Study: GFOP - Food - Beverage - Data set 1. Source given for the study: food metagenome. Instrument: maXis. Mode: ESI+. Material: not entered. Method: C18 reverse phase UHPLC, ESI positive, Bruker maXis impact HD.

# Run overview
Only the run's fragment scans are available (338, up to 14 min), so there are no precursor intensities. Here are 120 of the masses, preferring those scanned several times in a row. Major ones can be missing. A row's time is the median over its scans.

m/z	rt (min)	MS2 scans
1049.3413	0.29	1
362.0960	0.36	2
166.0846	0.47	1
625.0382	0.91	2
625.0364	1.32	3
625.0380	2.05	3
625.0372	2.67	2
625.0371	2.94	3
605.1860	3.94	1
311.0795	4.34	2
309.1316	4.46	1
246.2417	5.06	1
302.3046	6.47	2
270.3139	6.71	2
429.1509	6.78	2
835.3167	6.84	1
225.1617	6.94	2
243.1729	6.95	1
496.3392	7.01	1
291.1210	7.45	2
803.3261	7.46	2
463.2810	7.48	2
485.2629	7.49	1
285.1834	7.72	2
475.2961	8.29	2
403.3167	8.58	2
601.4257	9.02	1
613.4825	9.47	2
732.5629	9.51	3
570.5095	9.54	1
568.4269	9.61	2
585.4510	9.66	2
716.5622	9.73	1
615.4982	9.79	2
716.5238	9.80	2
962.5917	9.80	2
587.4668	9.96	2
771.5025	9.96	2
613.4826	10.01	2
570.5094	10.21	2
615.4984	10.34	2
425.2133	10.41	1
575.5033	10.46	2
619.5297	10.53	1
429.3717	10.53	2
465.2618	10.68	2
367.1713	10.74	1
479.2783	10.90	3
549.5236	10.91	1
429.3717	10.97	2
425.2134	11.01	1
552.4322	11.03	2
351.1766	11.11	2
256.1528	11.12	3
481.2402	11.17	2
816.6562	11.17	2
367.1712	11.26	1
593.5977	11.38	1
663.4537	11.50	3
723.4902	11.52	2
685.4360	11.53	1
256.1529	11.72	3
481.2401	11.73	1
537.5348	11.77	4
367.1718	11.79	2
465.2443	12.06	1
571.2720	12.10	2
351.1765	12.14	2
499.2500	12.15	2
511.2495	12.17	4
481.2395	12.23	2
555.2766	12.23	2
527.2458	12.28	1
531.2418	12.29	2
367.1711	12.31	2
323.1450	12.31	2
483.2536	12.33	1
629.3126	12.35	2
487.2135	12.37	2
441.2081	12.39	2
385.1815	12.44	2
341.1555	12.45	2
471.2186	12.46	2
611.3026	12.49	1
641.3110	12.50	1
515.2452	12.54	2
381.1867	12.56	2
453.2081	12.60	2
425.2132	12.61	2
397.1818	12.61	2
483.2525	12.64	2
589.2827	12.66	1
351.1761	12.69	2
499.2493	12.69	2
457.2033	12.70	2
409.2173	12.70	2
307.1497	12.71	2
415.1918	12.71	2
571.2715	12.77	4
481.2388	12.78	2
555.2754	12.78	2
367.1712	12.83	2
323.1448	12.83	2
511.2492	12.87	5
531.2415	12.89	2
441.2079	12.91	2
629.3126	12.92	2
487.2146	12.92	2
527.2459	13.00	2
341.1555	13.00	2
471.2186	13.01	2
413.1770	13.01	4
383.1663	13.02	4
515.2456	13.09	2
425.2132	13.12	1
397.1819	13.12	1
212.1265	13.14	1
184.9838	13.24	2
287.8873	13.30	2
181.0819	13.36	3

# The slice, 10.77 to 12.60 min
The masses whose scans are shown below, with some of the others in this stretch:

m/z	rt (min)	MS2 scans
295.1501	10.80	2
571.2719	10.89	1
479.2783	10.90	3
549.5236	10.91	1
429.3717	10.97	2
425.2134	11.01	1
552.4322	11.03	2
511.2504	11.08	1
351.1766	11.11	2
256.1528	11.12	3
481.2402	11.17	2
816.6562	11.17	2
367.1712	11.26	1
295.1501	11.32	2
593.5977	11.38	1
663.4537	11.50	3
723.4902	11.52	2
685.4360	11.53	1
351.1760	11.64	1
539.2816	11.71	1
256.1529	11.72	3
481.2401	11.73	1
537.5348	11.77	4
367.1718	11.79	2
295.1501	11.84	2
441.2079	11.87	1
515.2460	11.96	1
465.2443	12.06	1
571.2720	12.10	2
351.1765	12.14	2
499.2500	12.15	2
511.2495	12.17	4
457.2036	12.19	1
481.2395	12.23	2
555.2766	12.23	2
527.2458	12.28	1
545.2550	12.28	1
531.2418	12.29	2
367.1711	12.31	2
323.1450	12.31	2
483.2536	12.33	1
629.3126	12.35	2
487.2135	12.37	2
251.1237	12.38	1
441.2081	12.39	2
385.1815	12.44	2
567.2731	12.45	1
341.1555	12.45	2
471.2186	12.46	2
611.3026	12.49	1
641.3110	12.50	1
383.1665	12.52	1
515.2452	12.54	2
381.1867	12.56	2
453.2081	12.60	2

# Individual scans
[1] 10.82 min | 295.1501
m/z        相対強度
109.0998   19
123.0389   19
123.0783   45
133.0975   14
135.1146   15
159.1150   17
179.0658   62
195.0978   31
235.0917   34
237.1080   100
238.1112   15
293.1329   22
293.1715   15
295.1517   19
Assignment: Precursor loses C6H10O5 to 133.0975. Formula: undetermined. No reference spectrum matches.

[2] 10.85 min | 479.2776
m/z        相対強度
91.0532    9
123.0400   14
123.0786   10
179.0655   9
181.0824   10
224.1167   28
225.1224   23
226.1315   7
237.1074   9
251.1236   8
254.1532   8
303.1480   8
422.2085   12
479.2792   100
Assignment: Formula: undetermined. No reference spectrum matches.

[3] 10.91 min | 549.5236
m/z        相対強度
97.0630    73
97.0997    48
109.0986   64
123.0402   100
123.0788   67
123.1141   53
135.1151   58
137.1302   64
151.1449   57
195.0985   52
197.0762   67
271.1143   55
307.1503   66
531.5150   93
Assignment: Precursor loses H2O to 531.5150. Formula: undetermined. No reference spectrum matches.

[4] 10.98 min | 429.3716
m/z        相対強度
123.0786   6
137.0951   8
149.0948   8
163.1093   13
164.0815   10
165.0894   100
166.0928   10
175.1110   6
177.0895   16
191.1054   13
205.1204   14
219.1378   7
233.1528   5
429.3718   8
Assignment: Best ion formula, uncertain: C29H49O2+. A better scan would help confirm this.

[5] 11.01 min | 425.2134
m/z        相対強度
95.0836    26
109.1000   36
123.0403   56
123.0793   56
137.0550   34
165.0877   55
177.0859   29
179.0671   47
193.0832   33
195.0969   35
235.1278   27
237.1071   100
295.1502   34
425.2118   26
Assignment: Best ion formula, uncertain: C20H34NaO8+. A better scan would help confirm this.

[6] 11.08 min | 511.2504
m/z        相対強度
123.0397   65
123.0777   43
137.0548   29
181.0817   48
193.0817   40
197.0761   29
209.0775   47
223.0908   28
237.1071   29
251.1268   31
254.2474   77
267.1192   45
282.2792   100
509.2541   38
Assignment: Best ion formula, uncertain: C22H35N6O8+. This spectrum alone may not be enough to confirm it.
Fragment ions: 254.2474 = C16H32NO+; 251.1268 = C14H19O4+
Structure candidates for C22H34N6O8 [M+H]+, most likely first: CC(NC(=O)C1CCCN1C(=O)CNC(=O)C1CC(O)CN1C(=O)C1CCCN1C(=O)CN)C(=O)O 0.39; other 0.61

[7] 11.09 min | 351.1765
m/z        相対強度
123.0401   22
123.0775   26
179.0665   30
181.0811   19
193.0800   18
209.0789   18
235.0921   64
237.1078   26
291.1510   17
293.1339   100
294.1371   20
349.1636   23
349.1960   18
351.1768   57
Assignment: Best ion formula, uncertain: C17H28NaO6+. A better scan would help confirm this.

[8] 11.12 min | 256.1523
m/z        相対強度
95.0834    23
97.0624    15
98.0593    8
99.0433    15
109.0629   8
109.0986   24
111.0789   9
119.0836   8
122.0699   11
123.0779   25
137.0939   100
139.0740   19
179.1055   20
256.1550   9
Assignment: Ranked ion formulas (unconfirmed): C11H23NNaO4+ 0.10. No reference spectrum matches.

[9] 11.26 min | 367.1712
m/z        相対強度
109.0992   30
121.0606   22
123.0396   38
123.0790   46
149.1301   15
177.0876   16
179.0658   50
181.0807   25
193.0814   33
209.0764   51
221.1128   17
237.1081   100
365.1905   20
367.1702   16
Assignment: Best ion formula, uncertain: C17H28NaO7+. A better scan would help confirm this.

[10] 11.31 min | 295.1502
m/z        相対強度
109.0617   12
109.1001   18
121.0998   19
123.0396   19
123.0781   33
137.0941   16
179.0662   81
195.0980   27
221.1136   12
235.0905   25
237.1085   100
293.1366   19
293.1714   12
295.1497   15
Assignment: Formula: undetermined. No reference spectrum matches.

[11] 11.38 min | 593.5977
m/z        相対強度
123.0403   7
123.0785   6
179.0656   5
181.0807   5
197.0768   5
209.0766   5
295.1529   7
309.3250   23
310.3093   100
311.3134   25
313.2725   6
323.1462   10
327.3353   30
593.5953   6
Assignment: Tentatively CCCCCCCCCCCCCCCCCC(=O)NCCNC(=O)CCCCCCCCCCCCCCCCC or a related isomer (C38H76N2O2, [M+H]+). A better scan would help confirm this.
Fragment ions: 593.5953 = C38H77N2O2+ precursor; 327.3353 = C20H43N2O+; 310.3093 = C20H40NO+; 309.3250 = C20H41N2+

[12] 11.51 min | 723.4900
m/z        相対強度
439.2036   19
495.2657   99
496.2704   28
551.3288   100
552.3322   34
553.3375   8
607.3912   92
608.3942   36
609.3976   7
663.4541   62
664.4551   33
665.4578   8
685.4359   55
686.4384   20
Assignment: Best ion formula, uncertain: C39H73NaO8P+. A better scan would help confirm this. Some main peaks are unassigned, so the spectrum may be mixed.

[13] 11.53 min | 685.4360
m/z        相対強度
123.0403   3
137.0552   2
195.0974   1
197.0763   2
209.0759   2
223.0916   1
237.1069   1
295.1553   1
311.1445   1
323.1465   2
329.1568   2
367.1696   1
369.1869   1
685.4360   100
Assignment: Composition C42H63NaO4P+; not identified further. This ion alone may not settle the call.

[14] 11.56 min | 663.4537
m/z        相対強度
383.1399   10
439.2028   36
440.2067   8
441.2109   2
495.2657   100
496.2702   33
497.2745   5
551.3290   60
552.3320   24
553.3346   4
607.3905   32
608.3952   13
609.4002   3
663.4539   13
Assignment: C42H63O4P, seen as [M+H]+. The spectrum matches Tris(2,4-di-tert-butylphenyl)phosphate, CC(C)(C)c1ccc(OP(=O)(Oc2ccc(C(C)(C)C)cc2C(C)(C)C)Oc2ccc(C(C)(C)C)cc2C(C)(C)C)c(C(C)(C)C)c1 (MSI level 2).
Fragment ions: 663.4539 = C42H64O4P+ precursor; 607.3905 = C38H56O4P+ loss of C4H8; 551.3290 = C34H48O4P+; 495.2657 = C30H40O4P+; 439.2028 = C26H32O4P+; 383.1399 = C22H24O4P+

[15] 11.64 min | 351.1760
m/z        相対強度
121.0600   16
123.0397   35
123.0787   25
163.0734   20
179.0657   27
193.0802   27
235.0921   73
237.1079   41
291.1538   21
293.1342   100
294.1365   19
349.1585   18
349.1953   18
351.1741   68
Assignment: Precursor loses C2H4O2 to 291.1538. Formula: undetermined. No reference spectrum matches.

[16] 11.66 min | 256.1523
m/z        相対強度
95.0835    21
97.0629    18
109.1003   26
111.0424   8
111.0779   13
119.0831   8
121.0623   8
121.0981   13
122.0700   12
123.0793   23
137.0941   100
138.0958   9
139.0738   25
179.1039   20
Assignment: Ranked ion formulas (unconfirmed): C11H23NNaO4+ 0.12. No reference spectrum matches.

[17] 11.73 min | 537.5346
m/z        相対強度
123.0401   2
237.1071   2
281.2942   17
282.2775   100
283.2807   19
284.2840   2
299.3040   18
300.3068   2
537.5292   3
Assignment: Best ion formula, uncertain: C34H69N2O2+. This spectrum alone may not be enough to confirm it.
Fragment ions: 537.5292 = C34H69N2O2+ precursor; 299.3040 = C18H39N2O+; 282.2775 = C18H36NO+; 281.2942 = C18H37N2+
Structure candidates for C34H68N2O2 [M+H]+, most likely first: N-[2-(hexadecanoylamino)ethyl]hexadecanamide, CCCCCCCCCCCCCCCC(=O)NCCNC(=O)CCCCCCCCCCCCCCC 0.36; other 0.64

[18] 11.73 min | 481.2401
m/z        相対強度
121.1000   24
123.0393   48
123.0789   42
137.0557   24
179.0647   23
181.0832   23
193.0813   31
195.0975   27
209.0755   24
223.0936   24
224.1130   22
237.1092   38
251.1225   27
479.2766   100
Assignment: Formula: undetermined. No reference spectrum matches.

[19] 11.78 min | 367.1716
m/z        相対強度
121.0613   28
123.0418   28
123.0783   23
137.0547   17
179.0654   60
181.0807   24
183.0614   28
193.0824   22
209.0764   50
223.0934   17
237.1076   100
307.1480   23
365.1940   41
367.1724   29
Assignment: Best ion formula, uncertain: C17H28NaO7+. This spectrum alone may not be enough to confirm it.

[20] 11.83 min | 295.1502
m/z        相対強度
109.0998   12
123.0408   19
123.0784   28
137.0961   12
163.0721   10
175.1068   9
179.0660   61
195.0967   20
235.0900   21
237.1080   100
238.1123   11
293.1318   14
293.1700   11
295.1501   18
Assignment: Best ion formula, uncertain: C14H24NaO5+. A better scan would help confirm this.

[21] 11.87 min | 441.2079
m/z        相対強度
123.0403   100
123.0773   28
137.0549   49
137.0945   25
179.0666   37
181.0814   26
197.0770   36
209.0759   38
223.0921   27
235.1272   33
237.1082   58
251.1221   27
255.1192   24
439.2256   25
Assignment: Formula: undetermined. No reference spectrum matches.

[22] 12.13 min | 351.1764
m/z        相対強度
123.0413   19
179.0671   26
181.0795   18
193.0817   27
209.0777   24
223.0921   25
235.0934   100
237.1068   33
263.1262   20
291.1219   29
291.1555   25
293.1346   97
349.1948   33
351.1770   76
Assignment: Ion C17H28NaO6+, likely [M+Na]+ of C17H28O6; structure open.
Fragment ions: 351.1770 = C17H28NaO6+ precursor; 293.1346 = C14H22NaO5+ loss of C3H6O; 291.1555 = C15H24NaO4+ loss of C2H4O2; 291.1219 = C14H20NaO5+ loss of C3H8O; 235.0934 = C11H16NaO4+

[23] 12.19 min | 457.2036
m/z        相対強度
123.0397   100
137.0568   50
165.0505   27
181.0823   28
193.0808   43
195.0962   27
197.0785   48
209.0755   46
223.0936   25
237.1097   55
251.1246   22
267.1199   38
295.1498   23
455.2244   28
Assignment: Ion C20H34NaO10+, likely [M+Na]+ of C20H34O10; structure open.

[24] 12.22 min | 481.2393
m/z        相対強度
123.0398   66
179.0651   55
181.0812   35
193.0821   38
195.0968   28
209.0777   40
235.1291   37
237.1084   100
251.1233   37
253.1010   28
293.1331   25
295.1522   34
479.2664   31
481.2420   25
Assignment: Best ion formula, uncertain: C23H38NaO9+. A better scan would help confirm this.

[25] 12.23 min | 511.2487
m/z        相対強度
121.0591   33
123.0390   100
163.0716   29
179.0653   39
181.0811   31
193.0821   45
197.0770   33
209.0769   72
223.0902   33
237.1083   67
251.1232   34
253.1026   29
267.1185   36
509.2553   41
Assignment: Best ion formula, uncertain: C22H35N6O8+. This spectrum alone may not be enough to confirm it.
Fragment ions: 251.1232 = C9H19N2O6+
Structure candidates for C22H34N6O8 [M+H]+, most likely first: CC(NC(=O)C1CCCN1C(=O)CNC(=O)C1CC(O)CN1C(=O)C1CCCN1C(=O)CN)C(=O)O 0.39; other 0.61

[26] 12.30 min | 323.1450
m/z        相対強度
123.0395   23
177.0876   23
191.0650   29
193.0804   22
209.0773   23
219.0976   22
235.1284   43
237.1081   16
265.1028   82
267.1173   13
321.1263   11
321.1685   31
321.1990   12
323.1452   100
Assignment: Best ion formula, uncertain: C15H24NaO6+. A better scan would help confirm this.

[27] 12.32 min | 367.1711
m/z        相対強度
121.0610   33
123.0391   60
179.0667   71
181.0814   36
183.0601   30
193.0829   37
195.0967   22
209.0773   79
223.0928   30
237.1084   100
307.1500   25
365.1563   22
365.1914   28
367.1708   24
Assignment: Best ion formula, uncertain: C17H28NaO7+. This spectrum alone may not be enough to confirm it.

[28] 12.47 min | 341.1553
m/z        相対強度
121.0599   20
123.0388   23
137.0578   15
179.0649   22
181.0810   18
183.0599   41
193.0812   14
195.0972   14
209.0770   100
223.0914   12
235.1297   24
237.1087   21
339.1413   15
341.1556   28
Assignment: Formula: undetermined. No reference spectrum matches.

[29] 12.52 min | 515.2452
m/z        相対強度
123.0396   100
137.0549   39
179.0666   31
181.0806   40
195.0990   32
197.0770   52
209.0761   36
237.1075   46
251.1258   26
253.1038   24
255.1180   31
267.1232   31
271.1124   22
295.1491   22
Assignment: Best ion formula, uncertain: C21H35N6O9+. This spectrum alone may not be enough to confirm it.
Fragment ions: 295.1491 = C11H23N2O7+; 251.1258 = C10H15N6O2+

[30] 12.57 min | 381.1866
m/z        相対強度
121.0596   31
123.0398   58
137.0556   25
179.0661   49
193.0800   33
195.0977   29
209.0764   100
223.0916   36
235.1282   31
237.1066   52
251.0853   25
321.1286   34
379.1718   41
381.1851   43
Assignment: Composition C18H30NaO7+; not identified further. A better scan would help confirm this.

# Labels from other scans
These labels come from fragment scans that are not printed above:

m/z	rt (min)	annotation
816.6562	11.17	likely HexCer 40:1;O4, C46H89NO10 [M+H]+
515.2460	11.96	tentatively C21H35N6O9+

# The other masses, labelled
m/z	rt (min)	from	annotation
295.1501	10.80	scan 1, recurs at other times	unknown (perhaps background, or a peak's tail)
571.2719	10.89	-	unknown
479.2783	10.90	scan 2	unknown
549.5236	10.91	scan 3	unknown
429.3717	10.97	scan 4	tentatively C29H49O2+
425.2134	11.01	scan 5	tentatively C20H34NaO8+
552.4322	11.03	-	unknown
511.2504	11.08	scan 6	tentatively C22H35N6O8+
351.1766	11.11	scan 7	tentatively C17H28NaO6+
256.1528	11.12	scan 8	unknown
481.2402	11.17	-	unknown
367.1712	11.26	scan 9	tentatively C17H28NaO7+
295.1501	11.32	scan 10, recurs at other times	unknown (perhaps background, or a peak's tail)
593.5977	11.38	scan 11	tentatively CCCCCCCCCCCCCCCCCC(=O)NCCNC(=O)CCCCCCCCCCCCCCCCC or an isomer, C38H76N2O2 [M+H]+, usually a lab contaminant
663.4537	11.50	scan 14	putatively Tris(2,4-di-tert-butylphenyl)phosphate, C42H63O4P [M+H]+, usually a lab contaminant
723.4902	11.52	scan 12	tentatively C39H73NaO8P+ (the spectrum may be mixed)
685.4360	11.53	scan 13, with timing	probably [M+Na]+ of the molecule that gives 663.4537 (putatively Tris(2,4-di-tert-butylphenyl)phosphate), usually a lab contaminant
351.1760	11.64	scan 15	unknown
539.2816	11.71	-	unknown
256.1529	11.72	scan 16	unknown
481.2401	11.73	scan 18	unknown
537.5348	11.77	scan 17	tentatively C34H69N2O2+
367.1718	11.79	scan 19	tentatively C17H28NaO7+
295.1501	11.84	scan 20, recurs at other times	tentatively C14H24NaO5+ (perhaps background, or a peak's tail)
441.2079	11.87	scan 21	unknown
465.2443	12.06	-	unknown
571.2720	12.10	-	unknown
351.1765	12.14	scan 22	probably C17H28O6 [M+Na]+
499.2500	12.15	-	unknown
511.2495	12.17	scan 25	tentatively C22H35N6O8+
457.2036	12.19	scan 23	probably C20H34O10 [M+Na]+
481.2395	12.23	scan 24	tentatively C23H38NaO9+
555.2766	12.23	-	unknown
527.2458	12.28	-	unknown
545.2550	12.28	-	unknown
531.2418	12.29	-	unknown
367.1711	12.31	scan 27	tentatively C17H28NaO7+
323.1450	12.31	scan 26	tentatively C15H24NaO6+
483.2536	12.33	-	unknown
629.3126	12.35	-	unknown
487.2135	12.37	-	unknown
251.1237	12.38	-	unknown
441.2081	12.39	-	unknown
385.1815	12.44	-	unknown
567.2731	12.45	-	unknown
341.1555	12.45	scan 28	unknown
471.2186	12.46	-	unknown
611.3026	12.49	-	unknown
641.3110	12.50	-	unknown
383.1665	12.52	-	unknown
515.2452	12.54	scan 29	tentatively C21H35N6O9+
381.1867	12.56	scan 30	probably C18H30NaO7+
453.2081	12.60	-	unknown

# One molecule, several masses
- At 11.50 min, 2 masses probably come from one molecule, putatively Tris(2,4-di-tert-butylphenyl)phosphate (C42H63O4P), usually a lab contaminant: 663.4537 [M+H]+ and 685.4360 [M+Na]+.